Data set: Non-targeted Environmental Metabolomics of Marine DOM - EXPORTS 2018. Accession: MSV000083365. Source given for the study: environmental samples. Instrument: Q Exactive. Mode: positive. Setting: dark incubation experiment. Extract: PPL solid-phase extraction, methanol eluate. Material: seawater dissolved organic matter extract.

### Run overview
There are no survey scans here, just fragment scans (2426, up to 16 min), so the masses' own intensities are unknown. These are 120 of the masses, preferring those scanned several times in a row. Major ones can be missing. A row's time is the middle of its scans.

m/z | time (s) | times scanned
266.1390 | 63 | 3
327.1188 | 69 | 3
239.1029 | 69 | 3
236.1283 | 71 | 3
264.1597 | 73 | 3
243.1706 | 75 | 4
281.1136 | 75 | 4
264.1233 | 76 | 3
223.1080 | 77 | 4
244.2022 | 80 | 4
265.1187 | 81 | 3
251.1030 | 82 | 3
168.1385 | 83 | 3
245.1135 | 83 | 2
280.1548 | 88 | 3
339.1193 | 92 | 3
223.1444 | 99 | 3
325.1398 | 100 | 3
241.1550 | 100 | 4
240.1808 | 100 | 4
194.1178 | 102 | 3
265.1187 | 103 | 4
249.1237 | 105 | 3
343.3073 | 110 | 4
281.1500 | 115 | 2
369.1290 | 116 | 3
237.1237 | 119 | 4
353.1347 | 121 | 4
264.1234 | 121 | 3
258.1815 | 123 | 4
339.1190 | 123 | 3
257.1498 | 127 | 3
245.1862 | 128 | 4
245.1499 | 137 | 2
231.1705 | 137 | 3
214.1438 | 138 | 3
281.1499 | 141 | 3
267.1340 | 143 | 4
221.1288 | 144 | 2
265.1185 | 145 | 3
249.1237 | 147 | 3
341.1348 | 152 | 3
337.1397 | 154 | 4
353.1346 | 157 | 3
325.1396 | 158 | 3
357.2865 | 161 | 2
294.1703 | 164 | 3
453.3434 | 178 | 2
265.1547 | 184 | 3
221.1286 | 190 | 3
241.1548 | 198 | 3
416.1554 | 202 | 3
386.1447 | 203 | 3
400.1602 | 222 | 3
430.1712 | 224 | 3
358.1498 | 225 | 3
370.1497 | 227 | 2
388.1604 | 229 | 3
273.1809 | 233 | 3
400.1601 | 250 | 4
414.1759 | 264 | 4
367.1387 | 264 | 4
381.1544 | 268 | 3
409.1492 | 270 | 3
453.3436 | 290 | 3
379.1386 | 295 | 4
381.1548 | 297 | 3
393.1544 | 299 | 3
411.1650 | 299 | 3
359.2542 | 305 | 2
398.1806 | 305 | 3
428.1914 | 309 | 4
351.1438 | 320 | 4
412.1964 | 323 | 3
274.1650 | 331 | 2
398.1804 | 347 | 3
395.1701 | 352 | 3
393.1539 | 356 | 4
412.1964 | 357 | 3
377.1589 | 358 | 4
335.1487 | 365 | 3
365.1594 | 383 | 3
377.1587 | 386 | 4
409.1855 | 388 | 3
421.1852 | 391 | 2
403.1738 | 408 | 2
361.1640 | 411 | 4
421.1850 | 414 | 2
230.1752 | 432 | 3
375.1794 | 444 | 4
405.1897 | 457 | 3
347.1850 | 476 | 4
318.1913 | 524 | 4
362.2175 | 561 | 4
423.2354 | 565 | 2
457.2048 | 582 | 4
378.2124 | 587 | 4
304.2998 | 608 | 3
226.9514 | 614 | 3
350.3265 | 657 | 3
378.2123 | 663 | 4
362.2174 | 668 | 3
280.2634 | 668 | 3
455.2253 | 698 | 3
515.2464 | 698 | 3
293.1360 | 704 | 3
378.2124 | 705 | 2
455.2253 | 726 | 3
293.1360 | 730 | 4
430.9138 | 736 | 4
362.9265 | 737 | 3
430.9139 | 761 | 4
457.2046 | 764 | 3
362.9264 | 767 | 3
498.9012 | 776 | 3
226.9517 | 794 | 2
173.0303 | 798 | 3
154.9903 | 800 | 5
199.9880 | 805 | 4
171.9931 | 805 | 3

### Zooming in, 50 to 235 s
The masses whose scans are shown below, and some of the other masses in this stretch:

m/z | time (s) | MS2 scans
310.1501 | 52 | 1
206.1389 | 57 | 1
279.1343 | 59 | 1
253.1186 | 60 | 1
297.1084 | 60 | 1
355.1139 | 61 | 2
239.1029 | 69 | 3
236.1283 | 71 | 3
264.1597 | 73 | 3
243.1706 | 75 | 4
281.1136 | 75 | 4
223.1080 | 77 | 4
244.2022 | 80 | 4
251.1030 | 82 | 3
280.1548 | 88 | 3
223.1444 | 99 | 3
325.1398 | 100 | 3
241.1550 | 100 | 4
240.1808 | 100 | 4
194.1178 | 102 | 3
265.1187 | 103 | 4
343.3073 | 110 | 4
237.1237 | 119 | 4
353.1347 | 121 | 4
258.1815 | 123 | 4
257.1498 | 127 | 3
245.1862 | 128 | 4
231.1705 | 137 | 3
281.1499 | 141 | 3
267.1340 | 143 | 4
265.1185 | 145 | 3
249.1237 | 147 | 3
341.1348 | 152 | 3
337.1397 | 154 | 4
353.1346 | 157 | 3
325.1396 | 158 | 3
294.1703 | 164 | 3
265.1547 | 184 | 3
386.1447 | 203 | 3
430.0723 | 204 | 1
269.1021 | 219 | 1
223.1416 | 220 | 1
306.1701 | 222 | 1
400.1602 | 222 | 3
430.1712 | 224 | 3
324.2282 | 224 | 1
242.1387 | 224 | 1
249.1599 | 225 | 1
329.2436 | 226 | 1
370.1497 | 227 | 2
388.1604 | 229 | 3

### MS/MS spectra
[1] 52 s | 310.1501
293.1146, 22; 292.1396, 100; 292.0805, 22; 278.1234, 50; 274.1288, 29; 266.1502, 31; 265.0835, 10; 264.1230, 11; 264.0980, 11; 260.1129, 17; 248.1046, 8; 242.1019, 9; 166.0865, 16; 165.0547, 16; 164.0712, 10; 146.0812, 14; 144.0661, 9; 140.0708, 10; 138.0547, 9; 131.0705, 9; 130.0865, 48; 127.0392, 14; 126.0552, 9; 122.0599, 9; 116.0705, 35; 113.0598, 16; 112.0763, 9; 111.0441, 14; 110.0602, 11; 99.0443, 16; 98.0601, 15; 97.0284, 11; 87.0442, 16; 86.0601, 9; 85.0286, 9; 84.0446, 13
Composition C12H24NO8+; not identified further. Another ion of the same compound would help confirm this. Confidence 0.92.
Peaks:
- 84.0446 = C4H6NO+
- 85.0286 = C4H5O2+
- 86.0601 = C4H8NO+
- 87.0442 = C4H7O2+
- 97.0284 = C5H5O2+
- 98.0601 = C5H8NO+
- 99.0443 = C5H7O2+
- 110.0602 = C6H8NO+
- 111.0441 = C6H7O2+
- 112.0763 = C6H10NO+
- 113.0598 = C6H9O2+
- 116.0705 = C5H10NO2+
- 122.0599 = C7H8NO+
- 126.0552 = C6H8NO2+
- 127.0392 = C6H7O3+
- 130.0865 = C6H12NO2+
- 131.0705 = C6H11O3+
- 138.0547 = C7H8NO2+
- 140.0708 = C7H10NO2+
- 144.0661 = C6H10NO3+
- 146.0812 = C6H12NO3+
- 164.0712 = C9H10NO2+
- 165.0547 = C9H9O3+
- 166.0865 = C9H12NO2+
- 242.1019 = C11H16NO5+
- 260.1129 = C11H18NO6+
- 274.1288 = C12H20NO6+
- 278.1234 = C11H20NO7+
- 292.1396 = C12H22NO7+

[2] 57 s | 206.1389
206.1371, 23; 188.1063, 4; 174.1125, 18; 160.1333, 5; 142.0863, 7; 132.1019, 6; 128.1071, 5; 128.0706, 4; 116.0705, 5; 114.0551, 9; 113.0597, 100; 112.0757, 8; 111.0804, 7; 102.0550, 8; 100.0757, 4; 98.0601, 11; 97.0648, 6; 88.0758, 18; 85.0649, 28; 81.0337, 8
Ion C9H20NO4+, likely [M+H]+ of C9H19NO4; structure open. Confidence 0.71.
Peaks:
- 81.0337 = C5H5O+
- 85.0649 = C5H9O+
- 88.0758 = C4H10NO+
- 97.0648 = C6H9O+
- 98.0601 = C5H8NO+
- 100.0757 = C5H10NO+
- 102.0550 = C4H8NO2+
- 111.0804 = C7H11O+
- 112.0757 = C6H10NO+
- 113.0597 = C6H9O2+
- 116.0705 = C5H10NO2+
- 128.0706 = C6H10NO2+
- 128.1071 = C7H14NO+
- 132.1019 = C6H14NO2+
- 142.0863 = C7H12NO2+
- 160.1333 = C8H18NO2+
- 174.1125 = C8H16NO3+
- 206.1371 = C9H20NO4+ precursor

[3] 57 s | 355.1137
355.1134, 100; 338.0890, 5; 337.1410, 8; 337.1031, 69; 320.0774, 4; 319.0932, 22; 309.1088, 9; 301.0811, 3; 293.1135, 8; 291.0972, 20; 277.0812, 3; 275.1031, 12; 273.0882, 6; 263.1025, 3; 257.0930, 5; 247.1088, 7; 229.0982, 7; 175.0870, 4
Ion C15H19N2O8+, likely [M+H]+ of C15H18N2O8; structure open. Confidence 0.87.
Peaks:
- 175.0870 = C10H11N2O+
- 257.0930 = C14H13N2O3+
- 263.1025 = C13H15N2O4+
- 275.1031 = C14H15N2O4+
- 277.0812 = C13H13N2O5+
- 291.0972 = C14H15N2O5+
- 293.1135 = C14H17N2O5+
- 301.0811 = C15H13N2O5+
- 309.1088 = C14H17N2O6+
- 319.0932 = C15H15N2O6+
- 320.0774 = C15H14NO7+
- 337.1031 = C15H17N2O7+
- 355.1134 = C15H19N2O8+ precursor
Candidates for C15H18N2O8 [M+H]+, with the chance of each:
- 8% O=C(O)CCCC(NC=CC1=CC(C(=O)O)=NC(C(=O)O)C1)C(=O)O (in silico)
- 4% Nc1c(CC(=O)O)c(N)c(CC(=O)O)c(CC(=O)O)c1CCC(=O)O
- 3% Nc1c(CCC(=O)O)c(CC(=O)O)c(N)c(CC(=O)O)c1CC(=O)O
- 85% not listed

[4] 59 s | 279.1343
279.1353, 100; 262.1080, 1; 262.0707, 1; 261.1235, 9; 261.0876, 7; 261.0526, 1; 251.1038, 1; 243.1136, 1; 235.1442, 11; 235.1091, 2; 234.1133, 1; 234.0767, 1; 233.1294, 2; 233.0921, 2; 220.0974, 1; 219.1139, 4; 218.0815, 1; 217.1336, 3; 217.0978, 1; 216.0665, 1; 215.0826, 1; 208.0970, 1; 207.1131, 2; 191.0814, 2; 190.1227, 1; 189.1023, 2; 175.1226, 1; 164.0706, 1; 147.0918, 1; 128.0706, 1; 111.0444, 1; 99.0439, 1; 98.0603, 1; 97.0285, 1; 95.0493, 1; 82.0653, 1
Composition C14H19N2O4+; not identified further. Confidence 0.97.
Peaks:
- 82.0653 = C5H8N+
- 95.0493 = C6H7O+
- 97.0285 = C5H5O2+
- 98.0603 = C5H8NO+
- 99.0439 = C5H7O2+
- 111.0444 = C6H7O2+
- 128.0706 = C6H10NO2+
- 147.0918 = C9H11N2+
- 164.0706 = C9H10NO2+
- 175.1226 = C11H15N2+
- 189.1023 = C11H13N2O+
- 190.1227 = C12H16NO+
- 191.0814 = C10H11N2O2+
- 207.1131 = C11H15N2O2+
- 208.0970 = C11H14NO3+
- 216.0665 = C12H10NO3+
- 217.0978 = C12H13N2O2+
- 217.1336 = C13H17N2O+
- 218.0815 = C12H12NO3+
- 220.0974 = C12H14NO3+
- 233.0921 = C12H13N2O3+
- 233.1294 = C13H17N2O2+
- 234.0767 = C12H12NO4+
- 234.1133 = C13H16NO3+
- 235.1442 = C13H19N2O2+
- 243.1136 = C14H15N2O2+
- 261.1235 = C14H17N2O3+
- 262.1080 = C14H16NO4+
- 279.1353 = C14H19N2O4+ precursor

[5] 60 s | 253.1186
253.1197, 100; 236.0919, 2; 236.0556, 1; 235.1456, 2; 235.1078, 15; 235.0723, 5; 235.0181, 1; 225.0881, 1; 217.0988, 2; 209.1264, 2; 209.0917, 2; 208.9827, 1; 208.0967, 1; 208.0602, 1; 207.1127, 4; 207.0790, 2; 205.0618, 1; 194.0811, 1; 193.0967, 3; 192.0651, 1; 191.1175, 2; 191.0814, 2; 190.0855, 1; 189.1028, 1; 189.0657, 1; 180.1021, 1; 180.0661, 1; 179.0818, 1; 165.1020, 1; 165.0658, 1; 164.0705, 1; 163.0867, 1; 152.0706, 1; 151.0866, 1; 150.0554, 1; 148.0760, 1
Composition C12H17N2O4+; not identified further. Confidence 0.99.
Peaks:
- 148.0760 = C9H10NO+
- 150.0554 = C8H8NO2+
- 151.0866 = C8H11N2O+
- 152.0706 = C8H10NO2+
- 163.0867 = C9H11N2O+
- 164.0705 = C9H10NO2+
- 165.0658 = C8H9N2O2+
- 165.1020 = C9H13N2O+
- 179.0818 = C9H11N2O2+
- 180.0661 = C9H10NO3+
- 180.1021 = C10H14NO2+
- 189.0657 = C10H9N2O2+
- 189.1028 = C11H13N2O+
- 190.0855 = C11H12NO2+
- 191.0814 = C10H11N2O2+
- 191.1175 = C11H15N2O+
- 192.0651 = C10H10NO3+
- 193.0967 = C10H13N2O2+
- 194.0811 = C10H12NO3+
- 205.0618 = C10H9N2O3+
- 207.1127 = C11H15N2O2+
- 208.0602 = C10H10NO4+
- 208.0967 = C11H14NO3+
- 209.0917 = C10H13N2O3+
- 235.1078 = C12H15N2O3+
- 236.0919 = C12H14NO4+
- 253.1197 = C12H17N2O4+ precursor

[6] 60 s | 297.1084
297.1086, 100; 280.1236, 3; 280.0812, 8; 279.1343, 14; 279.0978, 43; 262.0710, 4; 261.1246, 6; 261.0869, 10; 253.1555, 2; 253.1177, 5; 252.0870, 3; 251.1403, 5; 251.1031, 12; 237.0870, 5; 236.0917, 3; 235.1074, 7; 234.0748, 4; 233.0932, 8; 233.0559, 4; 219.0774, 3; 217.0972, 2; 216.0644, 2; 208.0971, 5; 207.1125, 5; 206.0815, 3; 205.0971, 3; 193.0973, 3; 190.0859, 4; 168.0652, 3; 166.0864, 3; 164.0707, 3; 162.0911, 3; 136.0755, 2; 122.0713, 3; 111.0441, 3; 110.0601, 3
Composition C13H17N2O6+; not identified further. Confidence 1.00.
Peaks:
- 110.0601 = C6H8NO+
- 111.0441 = C6H7O2+
- 136.0755 = C8H10NO+
- 162.0911 = C10H12NO+
- 164.0707 = C9H10NO2+
- 166.0864 = C9H12NO2+
- 168.0652 = C8H10NO3+
- 190.0859 = C11H12NO2+
- 193.0973 = C10H13N2O2+
- 205.0971 = C11H13N2O2+
- 206.0815 = C11H12NO3+
- 207.1125 = C11H15N2O2+
- 208.0971 = C11H14NO3+
- 217.0972 = C12H13N2O2+
- 219.0774 = C11H11N2O3+
- 233.0559 = C11H9N2O4+
- 235.1074 = C12H15N2O3+
- 236.0917 = C12H14NO4+
- 237.0870 = C11H13N2O4+
- 251.1031 = C12H15N2O4+
- 252.0870 = C12H14NO5+
- 253.1177 = C12H17N2O4+
- 261.0869 = C13H13N2O4+
- 262.0710 = C13H12NO5+
- 279.0978 = C13H15N2O5+
- 280.0812 = C13H14NO6+
- 297.1086 = C13H17N2O6+ precursor

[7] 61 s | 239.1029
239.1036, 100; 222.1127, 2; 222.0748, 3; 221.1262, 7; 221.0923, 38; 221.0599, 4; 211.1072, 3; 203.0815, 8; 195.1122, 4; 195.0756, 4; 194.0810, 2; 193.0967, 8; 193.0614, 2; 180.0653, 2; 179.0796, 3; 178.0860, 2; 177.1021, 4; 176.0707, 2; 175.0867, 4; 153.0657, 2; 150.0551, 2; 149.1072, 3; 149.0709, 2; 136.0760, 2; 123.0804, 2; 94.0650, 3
Composition C11H15N2O4+; not identified further. Confidence 1.00.
Peaks:
- 94.0650 = C6H8N+
- 123.0804 = C8H11O+
- 136.0760 = C8H10NO+
- 149.0709 = C8H9N2O+
- 149.1072 = C9H13N2+
- 150.0551 = C8H8NO2+
- 153.0657 = C7H9N2O2+
- 175.0867 = C10H11N2O+
- 176.0707 = C10H10NO2+
- 177.1021 = C10H13N2O+
- 178.0860 = C10H12NO2+
- 180.0653 = C9H10NO3+
- 193.0614 = C9H9N2O3+
- 193.0967 = C10H13N2O2+
- 194.0810 = C10H12NO3+
- 195.0756 = C9H11N2O3+
- 195.1122 = C10H15N2O2+
- 203.0815 = C11H11N2O2+
- 211.1072 = C10H15N2O3+
- 221.0923 = C11H13N2O3+
- 239.1036 = C11H15N2O4+ precursor

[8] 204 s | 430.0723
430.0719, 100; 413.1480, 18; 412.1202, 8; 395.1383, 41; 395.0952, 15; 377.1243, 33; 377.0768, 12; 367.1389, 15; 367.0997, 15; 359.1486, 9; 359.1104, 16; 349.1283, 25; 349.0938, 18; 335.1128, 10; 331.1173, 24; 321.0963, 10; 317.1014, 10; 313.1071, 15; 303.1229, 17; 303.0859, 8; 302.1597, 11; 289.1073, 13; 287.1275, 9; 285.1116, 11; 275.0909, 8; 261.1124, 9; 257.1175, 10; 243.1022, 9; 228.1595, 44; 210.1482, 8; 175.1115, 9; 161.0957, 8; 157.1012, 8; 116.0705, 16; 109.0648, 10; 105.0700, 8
Fragments with one fitting formula: 161.0957 C11H13O+, 157.1012 C12H13+, 116.0705 C5H10NO2+, 109.0648 C7H9O+, 105.0700 C8H9+.

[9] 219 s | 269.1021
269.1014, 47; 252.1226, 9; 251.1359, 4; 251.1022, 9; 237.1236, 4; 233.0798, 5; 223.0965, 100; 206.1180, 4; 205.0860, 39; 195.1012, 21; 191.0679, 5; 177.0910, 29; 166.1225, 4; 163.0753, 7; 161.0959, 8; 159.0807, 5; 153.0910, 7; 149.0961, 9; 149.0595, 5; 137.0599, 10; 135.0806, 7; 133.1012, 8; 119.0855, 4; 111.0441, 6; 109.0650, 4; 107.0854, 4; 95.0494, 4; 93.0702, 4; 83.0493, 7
Ion C13H17O6+, likely [M+H]+ of C13H16O6; structure open. Confidence 0.88.
Peaks:
- 83.0493 = C5H7O+
- 93.0702 = C7H9+
- 95.0494 = C6H7O+
- 107.0854 = C8H11+
- 109.0650 = C7H9O+
- 111.0441 = C6H7O2+
- 119.0855 = C9H11+
- 133.1012 = C10H13+
- 135.0806 = C9H11O+
- 137.0599 = C8H9O2+
- 149.0595 = C9H9O2+
- 149.0961 = C10H13O+
- 153.0910 = C9H13O2+
- 159.0807 = C11H11O+
- 161.0959 = C11H13O+
- 163.0753 = C10H11O2+
- 177.0910 = C11H13O2+
- 195.1012 = C11H15O3+
- 205.0860 = C12H13O3+
- 223.0965 = C12H15O4+
- 269.1014 = C13H17O6+ precursor

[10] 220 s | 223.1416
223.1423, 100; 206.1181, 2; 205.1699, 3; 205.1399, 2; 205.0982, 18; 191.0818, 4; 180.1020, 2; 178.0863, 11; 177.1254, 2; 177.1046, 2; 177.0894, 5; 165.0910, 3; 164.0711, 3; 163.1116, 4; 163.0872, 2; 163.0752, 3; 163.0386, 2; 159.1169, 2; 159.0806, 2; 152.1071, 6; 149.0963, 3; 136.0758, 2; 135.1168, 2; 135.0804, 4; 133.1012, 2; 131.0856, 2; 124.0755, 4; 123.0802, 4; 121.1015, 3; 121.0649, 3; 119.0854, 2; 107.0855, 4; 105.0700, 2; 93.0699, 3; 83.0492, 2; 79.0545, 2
Composition C10H20N2NaO2+; not identified further. Another ion of the same compound would help confirm this.

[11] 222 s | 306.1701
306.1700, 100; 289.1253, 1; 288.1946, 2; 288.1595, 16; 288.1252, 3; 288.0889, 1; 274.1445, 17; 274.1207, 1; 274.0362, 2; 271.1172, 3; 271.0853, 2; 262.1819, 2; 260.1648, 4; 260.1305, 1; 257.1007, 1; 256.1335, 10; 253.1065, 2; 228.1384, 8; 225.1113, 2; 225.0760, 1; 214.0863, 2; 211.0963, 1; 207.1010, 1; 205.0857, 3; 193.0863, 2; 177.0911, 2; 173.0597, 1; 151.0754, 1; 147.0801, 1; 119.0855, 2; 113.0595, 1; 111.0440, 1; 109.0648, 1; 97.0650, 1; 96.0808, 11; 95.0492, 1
Ion C17H24NO4+, likely [M+H]+ of C17H23NO4; structure open. Confidence 0.87.
Peaks:
- 95.0492 = C6H7O+
- 96.0808 = C6H10N+
- 97.0650 = C6H9O+
- 109.0648 = C7H9O+
- 111.0440 = C6H7O2+
- 113.0595 = C6H9O2+
- 119.0855 = C9H11+
- 147.0801 = C10H11O+
- 151.0754 = C9H11O2+
- 173.0597 = C11H9O2+
- 177.0911 = C11H13O2+
- 193.0863 = C11H13O3+
- 205.0857 = C12H13O3+
- 207.1010 = C12H15O3+
- 211.0963 = C11H15O4+
- 225.1113 = C12H17O4+
- 228.1384 = C15H18NO+
- 256.1335 = C16H18NO2+
- 260.1648 = C16H22NO2+
- 274.1445 = C16H20NO3+
- 288.1595 = C17H22NO3+
- 306.1700 = C17H24NO4+ precursor

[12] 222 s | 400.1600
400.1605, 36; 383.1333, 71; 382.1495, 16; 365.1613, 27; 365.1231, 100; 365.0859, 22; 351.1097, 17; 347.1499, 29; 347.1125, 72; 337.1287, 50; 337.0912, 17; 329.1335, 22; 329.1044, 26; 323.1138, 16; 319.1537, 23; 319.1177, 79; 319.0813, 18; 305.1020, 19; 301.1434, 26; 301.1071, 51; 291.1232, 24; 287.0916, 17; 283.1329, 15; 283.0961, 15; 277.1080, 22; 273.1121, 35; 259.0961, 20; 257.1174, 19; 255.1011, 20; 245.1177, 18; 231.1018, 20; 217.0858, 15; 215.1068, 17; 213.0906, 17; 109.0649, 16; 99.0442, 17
Composition C18H26NO9+; not identified further. Confidence 1.00.
Peaks:
- 99.0442 = C5H7O2+
- 109.0649 = C7H9O+
- 213.0906 = C14H13O2+
- 215.1068 = C14H15O2+
- 217.0858 = C13H13O3+
- 231.1018 = C14H15O3+
- 245.1177 = C15H17O3+
- 255.1011 = C16H15O3+
- 257.1174 = C16H17O3+
- 259.0961 = C15H15O4+
- 273.1121 = C16H17O4+
- 277.1080 = C15H17O5+
- 283.0961 = C17H15O4+
- 287.0916 = C16H15O5+
- 291.1232 = C16H19O5+
- 301.1071 = C17H17O5+
- 305.1020 = C16H17O6+
- 319.0813 = C16H15O7+
- 319.1177 = C17H19O6+
- 337.0912 = C16H17O8+
- 337.1287 = C17H21O7+
- 347.1125 = C18H19O7+
- 365.1231 = C18H21O8+
- 382.1495 = C18H24NO8+
- 383.1333 = C18H23O9+
- 400.1605 = C18H26NO9+ precursor

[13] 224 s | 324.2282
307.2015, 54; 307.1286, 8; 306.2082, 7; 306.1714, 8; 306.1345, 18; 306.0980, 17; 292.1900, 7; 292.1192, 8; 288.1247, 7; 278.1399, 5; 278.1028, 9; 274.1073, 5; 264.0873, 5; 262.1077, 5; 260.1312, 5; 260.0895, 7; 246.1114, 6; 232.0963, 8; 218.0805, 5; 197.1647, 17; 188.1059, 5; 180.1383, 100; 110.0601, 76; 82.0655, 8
Precursor loses NH3 to 307.2015. Tentative formulas, best first: C17H30N3O3+, score 0.98. Top candidate: [M+H]+ of C17H29N3O3. If C17H30N3O3+: peaks explained: 307.2015 C17H27N2O3+, 197.1647 C11H21N2O+, 180.1383 C11H18NO+, 110.0601 C6H8NO+, 82.0655 C5H8N+.

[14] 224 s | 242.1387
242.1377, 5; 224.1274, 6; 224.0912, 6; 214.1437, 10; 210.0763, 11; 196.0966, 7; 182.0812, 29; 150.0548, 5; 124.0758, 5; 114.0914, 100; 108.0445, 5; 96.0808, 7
Composition C12H20NO4+; not identified further. Confidence 1.00.
Peaks:
- 96.0808 = C6H10N+
- 108.0445 = C6H6NO+
- 114.0914 = C6H12NO+
- 124.0758 = C7H10NO+
- 182.0812 = C9H12NO3+
- 196.0966 = C10H14NO3+
- 214.1437 = C11H20NO3+
- 224.1274 = C12H18NO3+
- 242.1377 = C12H20NO4+ precursor

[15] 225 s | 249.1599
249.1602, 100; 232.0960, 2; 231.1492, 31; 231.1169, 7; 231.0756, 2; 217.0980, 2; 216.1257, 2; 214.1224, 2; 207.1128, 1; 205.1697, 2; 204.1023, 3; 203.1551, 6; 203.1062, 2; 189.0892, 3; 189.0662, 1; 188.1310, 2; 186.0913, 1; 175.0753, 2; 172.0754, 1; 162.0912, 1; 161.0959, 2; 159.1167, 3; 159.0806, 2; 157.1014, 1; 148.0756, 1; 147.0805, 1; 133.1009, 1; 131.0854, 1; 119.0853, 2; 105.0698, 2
Ion C14H21N2O2+, likely [M+H]+ of C14H20N2O2; structure open. Confidence 0.80.
Peaks:
- 105.0698 = C8H9+
- 119.0853 = C9H11+
- 131.0854 = C10H11+
- 133.1009 = C10H13+
- 147.0805 = C10H11O+
- 148.0756 = C9H10NO+
- 157.1014 = C12H13+
- 159.0806 = C11H11O+
- 159.1167 = C12H15+
- 161.0959 = C11H13O+
- 162.0912 = C10H12NO+
- 172.0754 = C11H10NO+
- 175.0753 = C11H11O2+
- 186.0913 = C12H12NO+
- 203.1062 = C13H15O2+
- 203.1551 = C13H19N2+
- 204.1023 = C12H14NO2+
- 205.1697 = C13H21N2+
- 207.1128 = C11H15N2O2+
- 214.1224 = C14H16NO+
- 231.1492 = C14H19N2O+
- 249.1602 = C14H21N2O2+ precursor

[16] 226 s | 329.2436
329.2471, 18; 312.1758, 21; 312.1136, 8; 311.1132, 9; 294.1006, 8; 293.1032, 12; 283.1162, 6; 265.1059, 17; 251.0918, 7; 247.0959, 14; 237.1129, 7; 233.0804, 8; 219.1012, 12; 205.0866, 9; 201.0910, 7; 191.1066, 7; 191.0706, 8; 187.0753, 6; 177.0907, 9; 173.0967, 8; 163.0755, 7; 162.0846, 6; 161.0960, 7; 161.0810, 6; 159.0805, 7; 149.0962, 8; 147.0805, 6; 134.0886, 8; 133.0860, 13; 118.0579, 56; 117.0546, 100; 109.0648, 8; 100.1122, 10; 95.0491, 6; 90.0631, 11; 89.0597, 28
Fragments with one fitting formula: 161.0810 C7H13O4+, 149.0962 C10H13O+, 133.0860 C6H13O3+, 117.0546 C5H9O3+, 109.0648 C7H9O+, 100.1122 C6H14N+, 95.0491 C6H7O+, 89.0597 C4H9O2+.

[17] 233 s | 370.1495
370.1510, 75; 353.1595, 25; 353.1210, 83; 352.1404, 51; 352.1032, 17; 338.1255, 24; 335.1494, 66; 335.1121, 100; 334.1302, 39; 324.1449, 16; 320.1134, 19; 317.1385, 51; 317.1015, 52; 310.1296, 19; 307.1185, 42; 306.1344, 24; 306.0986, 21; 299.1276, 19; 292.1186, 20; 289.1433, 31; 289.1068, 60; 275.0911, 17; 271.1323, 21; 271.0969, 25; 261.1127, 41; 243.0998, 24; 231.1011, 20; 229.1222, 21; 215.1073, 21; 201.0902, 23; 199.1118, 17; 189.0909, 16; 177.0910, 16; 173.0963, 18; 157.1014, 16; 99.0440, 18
Composition C17H24NO8+; not identified further. Confidence 0.99.
Peaks:
- 99.0440 = C5H7O2+
- 157.1014 = C12H13+
- 173.0963 = C12H13O+
- 177.0910 = C11H13O2+
- 189.0909 = C12H13O2+
- 199.1118 = C14H15O+
- 201.0902 = C13H13O2+
- 215.1073 = C14H15O2+
- 229.1222 = C15H17O2+
- 231.1011 = C14H15O3+
- 261.1127 = C15H17O4+
- 271.0969 = C16H15O4+
- 275.0911 = C15H15O5+
- 289.1068 = C16H17O5+
- 292.1186 = C15H18NO5+
- 306.1344 = C16H20NO5+
- 307.1185 = C16H19O6+
- 317.1015 = C17H17O6+
- 320.1134 = C16H18NO6+
- 324.1449 = C16H22NO6+
- 335.1121 = C17H19O7+
- 370.1510 = C17H24NO8+ precursor

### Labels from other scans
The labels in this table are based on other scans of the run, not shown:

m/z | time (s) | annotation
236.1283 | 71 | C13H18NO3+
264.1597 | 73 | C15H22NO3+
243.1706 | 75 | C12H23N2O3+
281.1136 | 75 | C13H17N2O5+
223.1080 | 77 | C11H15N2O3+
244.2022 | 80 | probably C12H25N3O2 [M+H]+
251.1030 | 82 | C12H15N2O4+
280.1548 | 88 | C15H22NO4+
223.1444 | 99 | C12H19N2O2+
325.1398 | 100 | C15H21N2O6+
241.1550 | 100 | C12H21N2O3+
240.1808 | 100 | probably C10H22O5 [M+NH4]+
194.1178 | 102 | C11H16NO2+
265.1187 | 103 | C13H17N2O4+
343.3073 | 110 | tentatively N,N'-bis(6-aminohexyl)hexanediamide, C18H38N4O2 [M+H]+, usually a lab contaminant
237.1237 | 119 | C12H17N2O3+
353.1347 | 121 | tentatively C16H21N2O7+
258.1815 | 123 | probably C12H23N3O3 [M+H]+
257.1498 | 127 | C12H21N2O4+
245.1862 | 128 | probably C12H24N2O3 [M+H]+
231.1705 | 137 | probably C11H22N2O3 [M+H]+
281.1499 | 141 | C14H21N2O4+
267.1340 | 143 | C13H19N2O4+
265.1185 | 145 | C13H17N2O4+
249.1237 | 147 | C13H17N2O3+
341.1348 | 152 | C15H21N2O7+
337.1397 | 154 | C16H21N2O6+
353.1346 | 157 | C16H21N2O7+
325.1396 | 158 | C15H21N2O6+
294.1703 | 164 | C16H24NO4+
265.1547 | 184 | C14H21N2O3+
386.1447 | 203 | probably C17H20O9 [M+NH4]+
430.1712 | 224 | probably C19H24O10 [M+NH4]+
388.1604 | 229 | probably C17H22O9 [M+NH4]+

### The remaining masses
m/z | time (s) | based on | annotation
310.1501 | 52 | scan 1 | probably C12H24NO8+
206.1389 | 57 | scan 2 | probably C9H19NO4 [M+H]+
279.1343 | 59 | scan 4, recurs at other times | C14H19N2O4+ (perhaps background, or a peak's tail)
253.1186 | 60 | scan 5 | C12H17N2O4+
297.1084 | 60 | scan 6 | C13H17N2O6+
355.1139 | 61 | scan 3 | probably C15H18N2O8 [M+H]+
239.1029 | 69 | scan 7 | C11H15N2O4+
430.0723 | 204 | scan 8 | unassigned
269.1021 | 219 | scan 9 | probably C13H16O6 [M+H]+
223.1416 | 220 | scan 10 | probably C10H20N2NaO2+
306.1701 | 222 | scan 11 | probably C17H23NO4 [M+H]+
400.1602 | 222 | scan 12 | C18H26NO9+
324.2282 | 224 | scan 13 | unassigned
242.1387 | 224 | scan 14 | C12H20NO4+
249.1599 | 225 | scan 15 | probably C14H20N2O2 [M+H]+
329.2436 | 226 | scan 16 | unassigned
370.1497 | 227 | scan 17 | C17H24NO8+